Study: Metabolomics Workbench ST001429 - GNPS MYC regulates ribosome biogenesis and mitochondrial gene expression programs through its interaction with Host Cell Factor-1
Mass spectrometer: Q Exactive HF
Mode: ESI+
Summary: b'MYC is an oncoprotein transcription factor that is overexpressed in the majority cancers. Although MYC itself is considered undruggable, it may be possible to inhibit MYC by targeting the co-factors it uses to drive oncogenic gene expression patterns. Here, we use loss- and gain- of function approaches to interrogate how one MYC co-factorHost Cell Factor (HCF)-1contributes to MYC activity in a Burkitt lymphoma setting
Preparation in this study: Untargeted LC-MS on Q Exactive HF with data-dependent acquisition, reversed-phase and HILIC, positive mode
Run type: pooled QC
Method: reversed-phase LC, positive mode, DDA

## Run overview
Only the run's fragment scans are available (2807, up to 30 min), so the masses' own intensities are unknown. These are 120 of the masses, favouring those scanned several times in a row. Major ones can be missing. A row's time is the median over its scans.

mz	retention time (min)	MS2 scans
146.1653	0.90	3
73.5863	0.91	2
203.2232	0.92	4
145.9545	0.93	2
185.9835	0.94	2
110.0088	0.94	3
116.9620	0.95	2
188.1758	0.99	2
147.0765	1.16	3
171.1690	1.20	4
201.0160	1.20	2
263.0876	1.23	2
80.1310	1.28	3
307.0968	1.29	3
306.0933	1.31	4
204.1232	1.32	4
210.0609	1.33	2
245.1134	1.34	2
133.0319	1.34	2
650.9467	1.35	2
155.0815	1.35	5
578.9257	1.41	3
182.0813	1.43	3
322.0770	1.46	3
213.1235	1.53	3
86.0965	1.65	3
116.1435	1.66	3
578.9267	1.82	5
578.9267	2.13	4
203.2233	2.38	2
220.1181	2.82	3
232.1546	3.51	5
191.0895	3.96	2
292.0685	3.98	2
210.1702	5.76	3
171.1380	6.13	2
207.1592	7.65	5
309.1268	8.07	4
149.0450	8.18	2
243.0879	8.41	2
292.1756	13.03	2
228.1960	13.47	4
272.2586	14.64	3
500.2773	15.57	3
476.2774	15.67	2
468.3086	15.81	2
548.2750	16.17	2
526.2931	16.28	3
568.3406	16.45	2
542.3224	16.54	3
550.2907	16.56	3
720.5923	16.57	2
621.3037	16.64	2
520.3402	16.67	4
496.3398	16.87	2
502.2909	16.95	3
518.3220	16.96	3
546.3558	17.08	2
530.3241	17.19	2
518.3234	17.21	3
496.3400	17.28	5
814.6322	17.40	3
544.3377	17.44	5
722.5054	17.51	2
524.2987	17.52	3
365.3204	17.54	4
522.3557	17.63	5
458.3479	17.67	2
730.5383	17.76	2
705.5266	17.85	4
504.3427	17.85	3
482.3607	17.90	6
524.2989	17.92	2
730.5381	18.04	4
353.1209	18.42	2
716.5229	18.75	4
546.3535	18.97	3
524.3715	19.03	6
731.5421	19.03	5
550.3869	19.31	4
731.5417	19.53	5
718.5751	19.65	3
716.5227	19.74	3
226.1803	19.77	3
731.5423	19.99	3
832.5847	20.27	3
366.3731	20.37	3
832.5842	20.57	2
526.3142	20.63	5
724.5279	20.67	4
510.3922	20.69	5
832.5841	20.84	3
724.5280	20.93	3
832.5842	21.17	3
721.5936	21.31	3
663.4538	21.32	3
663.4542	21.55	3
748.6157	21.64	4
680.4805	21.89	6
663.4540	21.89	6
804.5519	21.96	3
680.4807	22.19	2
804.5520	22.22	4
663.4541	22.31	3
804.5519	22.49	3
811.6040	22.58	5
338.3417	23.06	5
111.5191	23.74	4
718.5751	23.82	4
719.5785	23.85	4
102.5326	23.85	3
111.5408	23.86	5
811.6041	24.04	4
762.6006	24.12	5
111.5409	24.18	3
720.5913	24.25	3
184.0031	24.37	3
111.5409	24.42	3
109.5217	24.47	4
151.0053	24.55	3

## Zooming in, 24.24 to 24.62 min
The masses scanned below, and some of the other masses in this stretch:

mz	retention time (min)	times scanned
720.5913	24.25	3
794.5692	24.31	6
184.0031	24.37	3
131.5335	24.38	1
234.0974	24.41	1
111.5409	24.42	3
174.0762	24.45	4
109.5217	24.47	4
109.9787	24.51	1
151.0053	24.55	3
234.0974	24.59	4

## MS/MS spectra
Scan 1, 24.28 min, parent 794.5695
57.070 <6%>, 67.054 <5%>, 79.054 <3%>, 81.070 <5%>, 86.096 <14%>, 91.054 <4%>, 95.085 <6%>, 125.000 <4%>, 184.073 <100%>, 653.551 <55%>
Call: The ion is C45H81NO8P+. (p = 0.95). Class: Glycerophospholipids.
Assigned peaks:
  57.070 C4H9+
  67.054 C5H7+
  81.070 C6H9+
  86.096 C5H12N+
  95.085 C7H11+
  125.000 C2H6O4P+
  184.073 C5H15NO4P+
  653.551 C43H73O4+ (C2H8NO4P lost)

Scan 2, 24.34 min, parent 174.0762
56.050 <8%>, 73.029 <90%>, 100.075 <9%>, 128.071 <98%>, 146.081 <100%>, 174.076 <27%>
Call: The ion is C7H12NO4+. (p = 0.98).
Assigned peaks:
  56.050 C3H6N+ (C4H6O4 lost)
  73.029 C3H5O2+ (C4H7NO2 lost)
  100.075 C5H10NO+ (C2H2O3 lost)
  128.071 C6H10NO2+ (CH2O2 lost)
  146.081 C6H12NO3+ (CO lost)
  174.076 C7H12NO4+ (precursor)

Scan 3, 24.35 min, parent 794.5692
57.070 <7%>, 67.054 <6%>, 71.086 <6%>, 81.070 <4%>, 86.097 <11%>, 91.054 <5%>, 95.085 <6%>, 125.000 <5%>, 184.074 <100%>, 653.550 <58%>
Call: The ion is C45H81NO8P+. (p = 0.95). Class: Glycerophospholipids.
Assigned peaks:
  57.070 C4H9+
  67.054 C5H7+
  71.086 C5H11+
  81.070 C6H9+
  86.097 C5H12N+
  91.054 C7H7+
  95.085 C7H11+
  125.000 C2H6O4P+
  184.074 C5H15NO4P+
  653.550 C43H73O4+ (C2H8NO4P lost)

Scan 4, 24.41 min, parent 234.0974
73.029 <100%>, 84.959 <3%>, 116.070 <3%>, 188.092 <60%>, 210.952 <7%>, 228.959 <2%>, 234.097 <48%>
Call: The ion is C9H16NO6+. (p = 0.99). Class: Carboxylic acids and derivatives.
Assigned peaks:
  73.029 C3H5O2+ (C6H11NO4 lost)
  188.092 C8H14NO4+ (CH2O2 lost)
  234.097 C9H16NO6+ (precursor)
Chance of each structure for C9H15NO6 [M+H]+:
  2-[bis(2-formyloxyethyl)amino]ethyl formate, O=COCCN(CCOC=O)CCOC=O: 42%
  3-[bis(2-formyloxyethyl)amino]propanoic acid, O=COCCN(CCOC=O)CCC(=O)O: 5%
  3-[bis(2-carboxyethyl)amino]propanoic acid, O=C(O)CCN(CCC(=O)O)CCC(=O)O: 4%
  other: 49%

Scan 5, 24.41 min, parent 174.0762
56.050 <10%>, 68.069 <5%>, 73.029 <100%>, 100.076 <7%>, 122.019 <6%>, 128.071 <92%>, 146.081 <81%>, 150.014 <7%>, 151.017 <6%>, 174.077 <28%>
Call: The ion is C7H12NO4+. (p = 0.98).
Assigned peaks:
  56.050 C3H6N+ (C4H6O4 lost)
  73.029 C3H5O2+ (C4H7NO2 lost)
  100.076 C5H10NO+ (C2H2O3 lost)
  128.071 C6H10NO2+ (CH2O2 lost)
  146.081 C6H12NO3+ (CO lost)
  174.077 C7H12NO4+ (precursor)

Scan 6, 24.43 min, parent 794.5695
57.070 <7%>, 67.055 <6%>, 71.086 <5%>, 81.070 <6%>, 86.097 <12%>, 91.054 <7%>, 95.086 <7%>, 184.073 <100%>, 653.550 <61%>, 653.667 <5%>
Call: The ion is C45H81NO8P+. (p = 0.95). Class: Glycerophospholipids.
Assigned peaks:
  57.070 C4H9+
  67.055 C5H7+
  71.086 C5H11+
  81.070 C6H9+
  86.097 C5H12N+
  91.054 C7H7+
  95.086 C7H11+
  184.073 C5H15NO4P+
  653.550 C43H73O4+ (C2H8NO4P lost)

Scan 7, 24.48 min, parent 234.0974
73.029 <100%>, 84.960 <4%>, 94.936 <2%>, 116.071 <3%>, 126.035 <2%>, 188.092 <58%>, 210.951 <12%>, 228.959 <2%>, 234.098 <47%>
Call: The ion is C9H16NO6+. (p = 0.99). Class: Carboxylic acids and derivatives.
Assigned peaks:
  73.029 C3H5O2+ (C6H11NO4 lost)
  188.092 C8H14NO4+ (CH2O2 lost)
  234.098 C9H16NO6+ (precursor)
Chance of each structure for C9H15NO6 [M+H]+:
  2-[bis(2-formyloxyethyl)amino]ethyl formate, O=COCCN(CCOC=O)CCOC=O: 42%
  3-[bis(2-formyloxyethyl)amino]propanoic acid, O=COCCN(CCOC=O)CCC(=O)O: 5%
  3-[bis(2-carboxyethyl)amino]propanoic acid, O=C(O)CCN(CCC(=O)O)CCC(=O)O: 4%
  other: 49%

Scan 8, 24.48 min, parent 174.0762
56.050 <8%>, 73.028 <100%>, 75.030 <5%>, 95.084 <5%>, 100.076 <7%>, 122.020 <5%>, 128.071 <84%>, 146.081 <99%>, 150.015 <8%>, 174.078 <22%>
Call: The ion is C7H12NO4+. (p = 0.98).
Assigned peaks:
  56.050 C3H6N+ (C4H6O4 lost)
  73.028 C3H5O2+ (C4H7NO2 lost)
  100.076 C5H10NO+ (C2H2O3 lost)
  128.071 C6H10NO2+ (CH2O2 lost)
  146.081 C6H12NO3+ (CO lost)
  174.078 C7H12NO4+ (precursor)

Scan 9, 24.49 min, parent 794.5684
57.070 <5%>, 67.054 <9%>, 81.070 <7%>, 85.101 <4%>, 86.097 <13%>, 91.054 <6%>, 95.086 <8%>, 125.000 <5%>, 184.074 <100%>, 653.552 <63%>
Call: The ion is C45H81NO8P+. (p = 0.95).
Assigned peaks:
  57.070 C4H9+
  67.054 C5H7+
  81.070 C6H9+
  85.101 C6H13+
  86.097 C5H12N+
  91.054 C7H7+
  95.086 C7H11+
  125.000 C2H6O4P+
  184.074 C5H15NO4P+
  653.552 C43H73O4+ (C2H8NO4P lost)

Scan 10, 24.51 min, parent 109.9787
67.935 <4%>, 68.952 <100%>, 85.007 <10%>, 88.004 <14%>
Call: Likely inorganic or metal-containing ion. (p = 0.65)

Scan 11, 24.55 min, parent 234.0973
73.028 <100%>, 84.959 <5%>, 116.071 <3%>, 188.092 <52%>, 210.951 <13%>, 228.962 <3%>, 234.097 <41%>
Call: The ion is C9H16NO6+. (p = 0.99).
Assigned peaks:
  73.028 C3H5O2+ (C6H11NO4 lost)
  188.092 C8H14NO4+ (CH2O2 lost)
  234.097 C9H16NO6+ (precursor)
Chance of each structure for C9H15NO6 [M+H]+:
  2-[bis(2-formyloxyethyl)amino]ethyl formate, O=COCCN(CCOC=O)CCOC=O: 42%
  3-[bis(2-formyloxyethyl)amino]propanoic acid, O=COCCN(CCOC=O)CCC(=O)O: 5%
  3-[bis(2-carboxyethyl)amino]propanoic acid, O=C(O)CCN(CCC(=O)O)CCC(=O)O: 4%
  other: 49%

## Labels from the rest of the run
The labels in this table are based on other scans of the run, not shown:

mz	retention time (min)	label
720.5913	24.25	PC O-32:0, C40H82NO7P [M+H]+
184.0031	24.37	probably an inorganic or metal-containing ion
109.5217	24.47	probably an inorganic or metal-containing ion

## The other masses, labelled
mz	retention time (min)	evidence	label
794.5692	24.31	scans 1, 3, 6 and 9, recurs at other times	C45H81NO8P+ (perhaps background, or a peak's tail)
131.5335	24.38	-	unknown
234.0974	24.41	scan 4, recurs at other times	C9H16NO6+ (perhaps background, or a peak's tail)
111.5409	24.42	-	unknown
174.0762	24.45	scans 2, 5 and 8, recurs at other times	C7H12NO4+ (perhaps background, or a peak's tail)
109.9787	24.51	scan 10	probably an inorganic or metal-containing ion
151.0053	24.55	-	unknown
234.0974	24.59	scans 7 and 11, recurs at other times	C9H16NO6+ (perhaps background, or a peak's tail)